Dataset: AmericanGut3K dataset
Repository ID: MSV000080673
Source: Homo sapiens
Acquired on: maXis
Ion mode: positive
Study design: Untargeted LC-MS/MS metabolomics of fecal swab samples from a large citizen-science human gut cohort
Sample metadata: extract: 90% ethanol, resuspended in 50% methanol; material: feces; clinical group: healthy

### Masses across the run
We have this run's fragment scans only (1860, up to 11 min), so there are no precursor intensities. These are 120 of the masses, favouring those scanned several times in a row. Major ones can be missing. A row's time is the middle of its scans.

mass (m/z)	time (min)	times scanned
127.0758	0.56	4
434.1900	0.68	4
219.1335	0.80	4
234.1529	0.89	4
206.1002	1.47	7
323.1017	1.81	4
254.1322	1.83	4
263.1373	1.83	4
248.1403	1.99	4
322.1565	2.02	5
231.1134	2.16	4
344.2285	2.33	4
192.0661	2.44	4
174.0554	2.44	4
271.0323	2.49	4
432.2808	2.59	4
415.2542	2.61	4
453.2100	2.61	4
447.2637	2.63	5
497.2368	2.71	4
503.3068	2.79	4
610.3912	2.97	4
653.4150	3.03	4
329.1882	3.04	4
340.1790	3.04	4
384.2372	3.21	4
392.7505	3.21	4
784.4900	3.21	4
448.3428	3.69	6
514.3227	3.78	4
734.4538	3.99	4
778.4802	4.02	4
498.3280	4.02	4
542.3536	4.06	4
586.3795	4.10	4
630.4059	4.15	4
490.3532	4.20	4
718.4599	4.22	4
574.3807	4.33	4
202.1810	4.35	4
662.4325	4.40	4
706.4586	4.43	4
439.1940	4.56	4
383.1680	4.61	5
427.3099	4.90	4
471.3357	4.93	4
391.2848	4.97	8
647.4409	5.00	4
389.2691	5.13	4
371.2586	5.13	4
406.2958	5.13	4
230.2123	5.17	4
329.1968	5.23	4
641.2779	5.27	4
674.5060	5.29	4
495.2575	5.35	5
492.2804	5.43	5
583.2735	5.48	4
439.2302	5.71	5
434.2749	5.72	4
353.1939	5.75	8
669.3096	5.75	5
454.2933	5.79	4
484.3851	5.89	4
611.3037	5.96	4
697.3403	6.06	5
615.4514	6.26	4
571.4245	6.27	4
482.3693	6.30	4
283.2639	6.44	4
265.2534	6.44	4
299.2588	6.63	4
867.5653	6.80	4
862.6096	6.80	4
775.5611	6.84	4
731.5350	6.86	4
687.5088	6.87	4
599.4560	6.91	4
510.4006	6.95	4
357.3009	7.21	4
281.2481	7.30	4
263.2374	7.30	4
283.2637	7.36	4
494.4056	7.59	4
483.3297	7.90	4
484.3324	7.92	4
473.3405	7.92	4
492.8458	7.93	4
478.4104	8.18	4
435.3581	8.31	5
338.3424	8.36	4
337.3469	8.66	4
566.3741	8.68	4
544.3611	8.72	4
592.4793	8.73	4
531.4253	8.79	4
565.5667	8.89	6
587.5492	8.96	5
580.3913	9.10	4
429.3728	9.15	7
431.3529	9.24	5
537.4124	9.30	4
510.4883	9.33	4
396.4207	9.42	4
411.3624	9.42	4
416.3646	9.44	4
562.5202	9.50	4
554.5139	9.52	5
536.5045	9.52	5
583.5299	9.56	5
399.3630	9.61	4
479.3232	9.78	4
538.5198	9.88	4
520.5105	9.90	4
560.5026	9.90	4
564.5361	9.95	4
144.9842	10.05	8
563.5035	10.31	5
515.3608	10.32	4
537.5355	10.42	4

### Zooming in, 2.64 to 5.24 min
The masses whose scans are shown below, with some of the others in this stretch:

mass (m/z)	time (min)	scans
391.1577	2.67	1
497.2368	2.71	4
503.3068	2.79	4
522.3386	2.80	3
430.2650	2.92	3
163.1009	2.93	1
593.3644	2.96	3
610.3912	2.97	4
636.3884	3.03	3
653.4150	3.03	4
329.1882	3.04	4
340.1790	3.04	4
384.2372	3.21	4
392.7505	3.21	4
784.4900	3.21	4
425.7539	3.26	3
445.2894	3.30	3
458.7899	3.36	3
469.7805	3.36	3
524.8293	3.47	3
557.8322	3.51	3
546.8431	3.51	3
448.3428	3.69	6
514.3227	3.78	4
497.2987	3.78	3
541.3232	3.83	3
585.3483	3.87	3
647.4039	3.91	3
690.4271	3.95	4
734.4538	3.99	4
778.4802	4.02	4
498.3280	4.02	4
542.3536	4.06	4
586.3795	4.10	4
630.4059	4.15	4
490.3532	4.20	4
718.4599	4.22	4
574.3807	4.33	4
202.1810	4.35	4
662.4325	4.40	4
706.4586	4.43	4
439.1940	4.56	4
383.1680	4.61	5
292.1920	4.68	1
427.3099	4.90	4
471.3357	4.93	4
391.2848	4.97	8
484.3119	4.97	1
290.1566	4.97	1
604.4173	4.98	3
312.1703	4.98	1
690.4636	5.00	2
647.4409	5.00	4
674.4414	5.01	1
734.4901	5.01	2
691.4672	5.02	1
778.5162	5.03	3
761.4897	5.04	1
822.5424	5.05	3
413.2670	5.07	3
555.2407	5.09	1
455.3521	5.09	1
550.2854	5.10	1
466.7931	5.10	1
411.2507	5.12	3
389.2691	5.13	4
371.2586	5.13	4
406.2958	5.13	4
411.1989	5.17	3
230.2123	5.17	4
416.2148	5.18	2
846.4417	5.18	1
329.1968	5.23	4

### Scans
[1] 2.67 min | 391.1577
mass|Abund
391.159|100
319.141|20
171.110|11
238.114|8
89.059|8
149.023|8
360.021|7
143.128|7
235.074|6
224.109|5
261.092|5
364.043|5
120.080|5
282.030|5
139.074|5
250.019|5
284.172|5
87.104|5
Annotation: Low-mass fragments fit 89.059 C4H9O2+.

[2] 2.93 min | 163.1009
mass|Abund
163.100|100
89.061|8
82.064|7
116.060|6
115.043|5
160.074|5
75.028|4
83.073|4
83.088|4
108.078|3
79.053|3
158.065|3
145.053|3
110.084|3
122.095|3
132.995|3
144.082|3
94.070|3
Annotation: Unknown.

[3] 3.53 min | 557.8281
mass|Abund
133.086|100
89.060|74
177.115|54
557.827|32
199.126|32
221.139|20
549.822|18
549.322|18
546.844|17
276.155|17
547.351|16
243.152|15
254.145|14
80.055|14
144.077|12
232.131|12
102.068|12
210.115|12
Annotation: Low-mass fragments fit 144.077 C5H10N3O2+, 89.060 C4H9O2+.

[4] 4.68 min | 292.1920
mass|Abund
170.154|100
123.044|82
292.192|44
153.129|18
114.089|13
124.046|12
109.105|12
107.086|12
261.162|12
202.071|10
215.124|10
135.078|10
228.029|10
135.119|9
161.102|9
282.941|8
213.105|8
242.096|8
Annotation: Best ion formula, uncertain: C17H26NO3+.
Possible structures for C17H25NO3 [M+H]+ (probability): N-[(3,4-dihydroxyphenyl)methyl]-8-methylnon-6-enamide, CC(C)C=CCCCCC(=O)NCc1ccc(O)c(O)c1 (0.13); CCOc1cc(C2NCCC3(O)CCCCC23)ccc1O (0.03); other (0.84)
Peaks: 107.086 = C8H11+; 123.044 = C7H7O2+; 170.154 = C10H20NO+; 292.192 = C17H26NO3+ precursor

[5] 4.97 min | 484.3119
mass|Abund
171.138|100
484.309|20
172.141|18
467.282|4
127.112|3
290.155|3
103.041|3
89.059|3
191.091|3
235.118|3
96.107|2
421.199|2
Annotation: Best ion formula, uncertain: C22H46NO10+. This ion alone may not settle the call.
Peaks: 171.138 = C10H19O2+; 484.309 = C22H46NO10+ precursor

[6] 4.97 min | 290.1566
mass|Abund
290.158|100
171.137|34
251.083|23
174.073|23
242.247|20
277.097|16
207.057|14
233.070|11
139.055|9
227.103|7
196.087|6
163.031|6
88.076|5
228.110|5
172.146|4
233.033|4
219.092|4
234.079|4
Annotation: Low-mass fragments fit 139.055 C11H7+, 88.076 C4H10NO+.

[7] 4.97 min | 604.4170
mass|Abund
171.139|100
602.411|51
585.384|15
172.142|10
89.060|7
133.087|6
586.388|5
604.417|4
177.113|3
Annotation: Low-mass fragments fit 171.139 C10H19O2+, 89.060 C4H9O2+.

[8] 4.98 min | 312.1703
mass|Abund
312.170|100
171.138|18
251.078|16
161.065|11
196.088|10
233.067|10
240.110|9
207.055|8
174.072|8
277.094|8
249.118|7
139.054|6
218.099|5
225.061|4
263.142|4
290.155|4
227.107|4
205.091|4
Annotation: Unassigned.

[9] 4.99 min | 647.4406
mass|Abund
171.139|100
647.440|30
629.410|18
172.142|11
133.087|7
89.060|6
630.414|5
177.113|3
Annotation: Low-mass fragments fit 171.139 C10H19O2+, 89.060 C4H9O2+. Formula candidates: C40H59N2O5+ 0.14.

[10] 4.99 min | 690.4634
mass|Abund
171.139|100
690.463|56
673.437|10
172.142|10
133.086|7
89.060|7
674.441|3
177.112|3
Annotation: Likely CCCCCCCC(=O)OCCOCCOCCOCCOCCOCCOCCOCCOCCOCCOCCOCCO (C32H64O14, [M+NH4]+). Class: Fatty Acyls.
Possible structures for C32H64O14 [M+NH4]+ (probability): CCCCCCCC(=O)OCCOCCOCCOCCOCCOCCOCCOCCOCCOCCOCCOCCO (0.78); other (0.22)
Peaks: 89.060 = C4H9O2+ (*CCOCCO); 171.139 = C10H19O2+ (*CCOC(=O)CCCCCCC); 673.437 = C32H65O14+ loss of NH3; 690.463 = C32H68NO14+ precursor

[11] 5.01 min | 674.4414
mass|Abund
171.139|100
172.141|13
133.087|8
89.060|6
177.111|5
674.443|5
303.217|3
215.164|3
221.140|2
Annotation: Low-mass fragments fit 171.139 C10H19O2+, 89.060 C4H9O2+.

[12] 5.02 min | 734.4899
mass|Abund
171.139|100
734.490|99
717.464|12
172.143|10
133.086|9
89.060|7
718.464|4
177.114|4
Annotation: Likely CCCCCCCC(=O)OCCOCCOCCOCCOCCOCCOCCOCCOCCOCCOCCOCCOCCO (C34H68O15, [M+NH4]+). Class: Fatty Acyls.
Possible structures for C34H68O15 [M+NH4]+ (probability): CCCCCCCC(=O)OCCOCCOCCOCCOCCOCCOCCOCCOCCOCCOCCOCCOCCO (0.74); CCCCC(CC)C(=O)OCCOCCOCCOCCOCCOCCOCCOCCOCCOCCOCCOCCOCCO (0.04); other (0.22)
Peaks: 89.060 = C4H9O2+ (*CCOCCO); 171.139 = C10H19O2+ (*CCOC(=O)CCCCCCC); 717.464 = C34H69O15+ loss of NH3; 718.464 = C33H68NO15+ loss of CH4; 734.490 = C34H72NO15+ precursor

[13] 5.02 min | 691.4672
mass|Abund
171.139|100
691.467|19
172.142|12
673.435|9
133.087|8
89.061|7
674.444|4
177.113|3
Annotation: Likely CCCCCCCC(=O)OCCOCCOCCOCCOCCOCCOCCOCCOCCOCCOCCOCCO (C32H64O14, [M+NH4]+). Class: Fatty Acyls. The selected precursor is its M+1 isotope peak.

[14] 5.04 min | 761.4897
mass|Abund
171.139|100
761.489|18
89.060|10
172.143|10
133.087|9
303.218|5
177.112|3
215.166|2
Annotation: Tentatively CCCCCCCC(=O)OCCOCCOCCOCCOCCOCCOCCOCCOCCOCCOCCOCCOCCOCCO (C36H72O16, [M+H]+). Class: Fatty Acyls.
Possible structures for C36H72O16 [M+H]+ (probability): CCCCCCCC(=O)OCCOCCOCCOCCOCCOCCOCCOCCOCCOCCOCCOCCOCCOCCO (0.70); CCCCC(CC)C(=O)OCCOCCOCCOCCOCCOCCOCCOCCOCCOCCOCCOCCOCCOCCO (0.06); other (0.24)
Peaks: 89.060 = C4H9O2+; 171.139 = C10H19O2+; 303.218 = C16H31O5+; 761.489 = C36H73O16+ precursor

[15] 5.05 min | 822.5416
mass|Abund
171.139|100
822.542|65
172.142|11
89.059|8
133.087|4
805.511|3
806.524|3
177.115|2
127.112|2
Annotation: Likely CCCCCCCC(=O)OCCOCCOCCOCCOCCOCCOCCOCCOCCOCCOCCOCCOCCOCCOCCO (C38H76O17, [M+NH4]+). Class: Fatty Acyls.
Possible structures for C38H76O17 [M+NH4]+ (probability): CCCCCCCC(=O)OCCOCCOCCOCCOCCOCCOCCOCCOCCOCCOCCOCCOCCOCCOCCO (0.73); CCCCC(CC)C(=O)OCCOCCOCCOCCOCCOCCOCCOCCOCCOCCOCCOCCOCCOCCOCCO (0.04); other (0.23)
Peaks: 89.059 = C4H9O2+ (*CCOCCO); 171.139 = C10H19O2+ (*CCOC(=O)CCCCCCC); 822.542 = C38H80NO17+ precursor

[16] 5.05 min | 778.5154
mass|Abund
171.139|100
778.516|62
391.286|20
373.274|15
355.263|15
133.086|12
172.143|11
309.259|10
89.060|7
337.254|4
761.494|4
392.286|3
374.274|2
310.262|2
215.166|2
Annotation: Appears at about the same time as scan 14, and together they fit one molecule, C36H72O16, as [M+H]+ there and [M+NH4]+ here. Tentatively CCCCCCCC(=O)OCCOCCOCCOCCOCCOCCOCCOCCOCCOCCOCCOCCOCCOCCO (C36H72O16, [M+NH4]+). Class: Fatty Acyls.
Possible structures for C36H72O16 [M+NH4]+ (probability): CCCCCCCC(=O)OCCOCCOCCOCCOCCOCCOCCOCCOCCOCCOCCOCCOCCOCCO (0.69); CCCCC(CC)C(=O)OCCOCCOCCOCCOCCOCCOCCOCCOCCOCCOCCOCCOCCOCCO (0.04); other (0.27)
Peaks: 89.060 = C4H9O2+; 171.139 = C10H19O2+; 309.259 = C23H33+; 337.254 = C24H33O+; 355.263 = C24H35O2+; 373.274 = C24H37O3+; 391.286 = C24H39O4+; 761.494 = C36H73O16+ loss of NH3; 778.516 = C36H76NO16+ precursor

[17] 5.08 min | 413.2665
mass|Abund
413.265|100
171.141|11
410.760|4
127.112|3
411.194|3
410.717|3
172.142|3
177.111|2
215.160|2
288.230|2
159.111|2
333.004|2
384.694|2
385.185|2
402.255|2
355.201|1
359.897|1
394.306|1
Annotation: Low-mass fragments fit 127.112 C8H15O+.

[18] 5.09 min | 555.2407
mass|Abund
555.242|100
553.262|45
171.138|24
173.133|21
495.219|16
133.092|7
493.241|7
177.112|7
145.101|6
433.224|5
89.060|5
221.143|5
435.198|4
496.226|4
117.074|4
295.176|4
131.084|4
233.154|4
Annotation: Best ion formula, uncertain: C25H40NaO12+. A better scan would help confirm this.
Peaks: 89.060 = C4H9O2+; 145.101 = C11H13+; 171.138 = C10H19O2+; 173.133 = C13H17+; 177.112 = C8H17O4+; 233.154 = C15H21O2+; 295.176 = C13H27O7+; 433.224 = C24H33O7+; 493.241 = C24H38NaO9+ loss of CH2O3; 555.242 = C25H40NaO12+ precursor

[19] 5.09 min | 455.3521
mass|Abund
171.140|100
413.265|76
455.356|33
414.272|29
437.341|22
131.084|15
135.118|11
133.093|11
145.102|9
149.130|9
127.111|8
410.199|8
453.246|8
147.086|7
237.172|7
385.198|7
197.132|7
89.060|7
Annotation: Best ion formula, uncertain: C30H47O3+. Some main peaks are unassigned, so the spectrum may be mixed.

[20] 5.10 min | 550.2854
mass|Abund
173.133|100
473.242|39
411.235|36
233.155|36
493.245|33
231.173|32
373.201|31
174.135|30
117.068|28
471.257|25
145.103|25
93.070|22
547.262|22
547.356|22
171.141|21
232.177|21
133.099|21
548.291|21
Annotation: Best ion formula, uncertain: C25H44NO12+. A better scan would help confirm this.

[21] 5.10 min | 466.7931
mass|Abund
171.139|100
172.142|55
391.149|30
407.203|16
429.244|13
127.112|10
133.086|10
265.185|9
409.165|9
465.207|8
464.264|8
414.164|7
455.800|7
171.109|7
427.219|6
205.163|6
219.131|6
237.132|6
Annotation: Low-mass fragments fit 171.139 C10H19O2+.

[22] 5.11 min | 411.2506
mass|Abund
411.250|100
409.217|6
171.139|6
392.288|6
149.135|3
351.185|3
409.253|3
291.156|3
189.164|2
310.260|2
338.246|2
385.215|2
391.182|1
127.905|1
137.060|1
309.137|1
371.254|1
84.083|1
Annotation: Best ion formula, uncertain: C24H36NaO4+.

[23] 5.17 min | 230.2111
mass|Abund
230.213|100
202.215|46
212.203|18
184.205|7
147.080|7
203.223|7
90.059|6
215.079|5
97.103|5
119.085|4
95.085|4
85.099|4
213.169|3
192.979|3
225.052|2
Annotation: Ion formula C13H28NO2+; adduct and structure open. A better scan would help confirm this.

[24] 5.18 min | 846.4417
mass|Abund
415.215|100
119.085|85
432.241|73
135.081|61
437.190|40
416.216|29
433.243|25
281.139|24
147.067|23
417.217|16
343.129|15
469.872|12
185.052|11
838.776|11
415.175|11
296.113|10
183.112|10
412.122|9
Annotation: Best ion formula, uncertain: C48H64NO12+. This ion alone may not settle the call.
Peaks: 119.085 = C9H11+; 135.081 = C9H11O+; 147.067 = C9H9NO+•; 281.139 = C15H21O5+; 296.113 = C14H18NO6+; 343.129 = C15H21NO8+•; 415.175 = C23H27O7+; 415.215 = C27H29NO3+•; 432.241 = C24H34NO6+; 437.190 = C33H25O+

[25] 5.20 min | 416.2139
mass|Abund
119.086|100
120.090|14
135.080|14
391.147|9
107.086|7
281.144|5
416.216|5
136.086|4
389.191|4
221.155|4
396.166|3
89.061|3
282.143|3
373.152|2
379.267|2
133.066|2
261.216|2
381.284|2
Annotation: Low-mass fragments fit 119.086 C9H11+, 107.086 C8H11+.

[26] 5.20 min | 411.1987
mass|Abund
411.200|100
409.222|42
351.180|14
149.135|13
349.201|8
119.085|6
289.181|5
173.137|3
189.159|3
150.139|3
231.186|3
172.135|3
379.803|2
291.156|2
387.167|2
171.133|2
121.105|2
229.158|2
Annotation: Best ion formula, uncertain: C19H32NaO8+.

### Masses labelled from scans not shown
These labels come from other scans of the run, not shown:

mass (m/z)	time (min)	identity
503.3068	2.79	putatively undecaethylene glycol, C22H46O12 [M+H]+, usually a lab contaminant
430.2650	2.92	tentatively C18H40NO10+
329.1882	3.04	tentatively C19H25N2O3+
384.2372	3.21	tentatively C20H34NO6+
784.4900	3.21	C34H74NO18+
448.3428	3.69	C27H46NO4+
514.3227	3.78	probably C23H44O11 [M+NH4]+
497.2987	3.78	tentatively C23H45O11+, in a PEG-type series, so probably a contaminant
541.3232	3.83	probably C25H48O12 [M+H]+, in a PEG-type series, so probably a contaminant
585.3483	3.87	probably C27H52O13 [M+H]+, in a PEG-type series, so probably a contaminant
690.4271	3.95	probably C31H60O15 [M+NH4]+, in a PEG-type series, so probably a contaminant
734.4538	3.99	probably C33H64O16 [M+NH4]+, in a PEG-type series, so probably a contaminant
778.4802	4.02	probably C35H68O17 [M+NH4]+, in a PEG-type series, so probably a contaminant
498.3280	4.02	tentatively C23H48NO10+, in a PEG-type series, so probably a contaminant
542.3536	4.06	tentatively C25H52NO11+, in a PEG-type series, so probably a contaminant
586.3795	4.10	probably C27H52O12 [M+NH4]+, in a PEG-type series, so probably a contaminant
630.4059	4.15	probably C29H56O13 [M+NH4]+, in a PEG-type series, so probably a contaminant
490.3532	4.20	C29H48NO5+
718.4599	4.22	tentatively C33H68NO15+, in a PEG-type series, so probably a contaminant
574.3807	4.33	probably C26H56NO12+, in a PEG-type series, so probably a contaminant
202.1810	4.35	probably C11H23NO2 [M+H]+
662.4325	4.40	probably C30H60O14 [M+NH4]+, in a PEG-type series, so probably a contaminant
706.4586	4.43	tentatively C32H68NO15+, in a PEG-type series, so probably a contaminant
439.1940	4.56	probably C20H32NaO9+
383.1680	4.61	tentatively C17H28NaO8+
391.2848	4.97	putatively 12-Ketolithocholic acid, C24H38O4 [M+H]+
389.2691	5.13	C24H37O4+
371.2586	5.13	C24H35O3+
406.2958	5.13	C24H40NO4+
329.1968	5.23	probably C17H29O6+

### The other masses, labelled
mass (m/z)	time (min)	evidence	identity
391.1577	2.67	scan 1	unknown
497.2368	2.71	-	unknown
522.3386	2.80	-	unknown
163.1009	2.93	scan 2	unknown
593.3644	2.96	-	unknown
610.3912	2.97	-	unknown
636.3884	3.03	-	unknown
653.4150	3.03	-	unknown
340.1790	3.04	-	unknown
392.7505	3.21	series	likely a PEG-type polymer or detergent, in a series with steps of C2H4O
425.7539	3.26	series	likely a PEG-type polymer or detergent, in a series with steps of C2H4O
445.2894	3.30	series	likely a PEG-type polymer or detergent, in a series with steps of C2H4O
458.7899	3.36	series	likely a PEG-type polymer or detergent, in a series with steps of C2H4O
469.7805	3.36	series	likely a PEG-type polymer or detergent, in a series with steps of C2H4O
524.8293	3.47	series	likely a PEG-type polymer or detergent, in a series with steps of C2H4O
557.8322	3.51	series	likely a PEG-type polymer or detergent, in a series with steps of C2H4O
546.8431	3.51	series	likely a PEG-type polymer or detergent, in a series with steps of C2H4O
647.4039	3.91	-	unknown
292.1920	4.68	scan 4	tentatively C17H26NO3+
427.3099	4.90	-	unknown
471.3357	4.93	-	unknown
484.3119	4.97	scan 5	tentatively C22H46NO10+
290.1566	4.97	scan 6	unknown
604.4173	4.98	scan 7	unknown
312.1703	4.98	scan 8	unknown
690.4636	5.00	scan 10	likely CCCCCCCC(=O)OCCOCCOCCOCCOCCOCCOCCOCCOCCOCCOCCOCCO, C32H64O14 [M+NH4]+, usually a lab contaminant
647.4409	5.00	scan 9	unknown
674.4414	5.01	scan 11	unknown
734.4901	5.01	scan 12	likely CCCCCCCC(=O)OCCOCCOCCOCCOCCOCCOCCOCCOCCOCCOCCOCCOCCO, C34H68O15 [M+NH4]+, usually a lab contaminant
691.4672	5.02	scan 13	perhaps an isotope peak of C32H68NO14+
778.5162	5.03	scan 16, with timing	probably [M+NH4]+ of the molecule that gives 761.4897 (C36H72O16), usually a lab contaminant
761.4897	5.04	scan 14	tentatively CCCCCCCC(=O)OCCOCCOCCOCCOCCOCCOCCOCCOCCOCCOCCOCCOCCOCCO, C36H72O16 [M+H]+, usually a lab contaminant
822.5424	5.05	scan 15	likely CCCCCCCC(=O)OCCOCCOCCOCCOCCOCCOCCOCCOCCOCCOCCOCCOCCOCCOCCO, C38H76O17 [M+NH4]+, usually a lab contaminant
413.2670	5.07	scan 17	unknown
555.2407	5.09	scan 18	tentatively C25H40NaO12+
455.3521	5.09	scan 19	tentatively C30H47O3+ (the spectrum may be mixed)
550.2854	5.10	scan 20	tentatively C25H44NO12+
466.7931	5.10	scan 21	unknown
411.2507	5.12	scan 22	tentatively C24H36NaO4+
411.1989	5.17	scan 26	tentatively C19H32NaO8+
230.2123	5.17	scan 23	probably C13H28NO2+
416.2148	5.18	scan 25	unknown
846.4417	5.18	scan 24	tentatively C48H64NO12+

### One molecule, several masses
- At 5.04 min, 2 masses probably come from one molecule, tentatively CCCCCCCC(=O)OCCOCCOCCOCCOCCOCCOCCOCCOCCOCCOCCOCCOCCOCCO (C36H72O16), usually a lab contaminant: 761.4897 [M+H]+ and 778.5162 [M+NH4]+.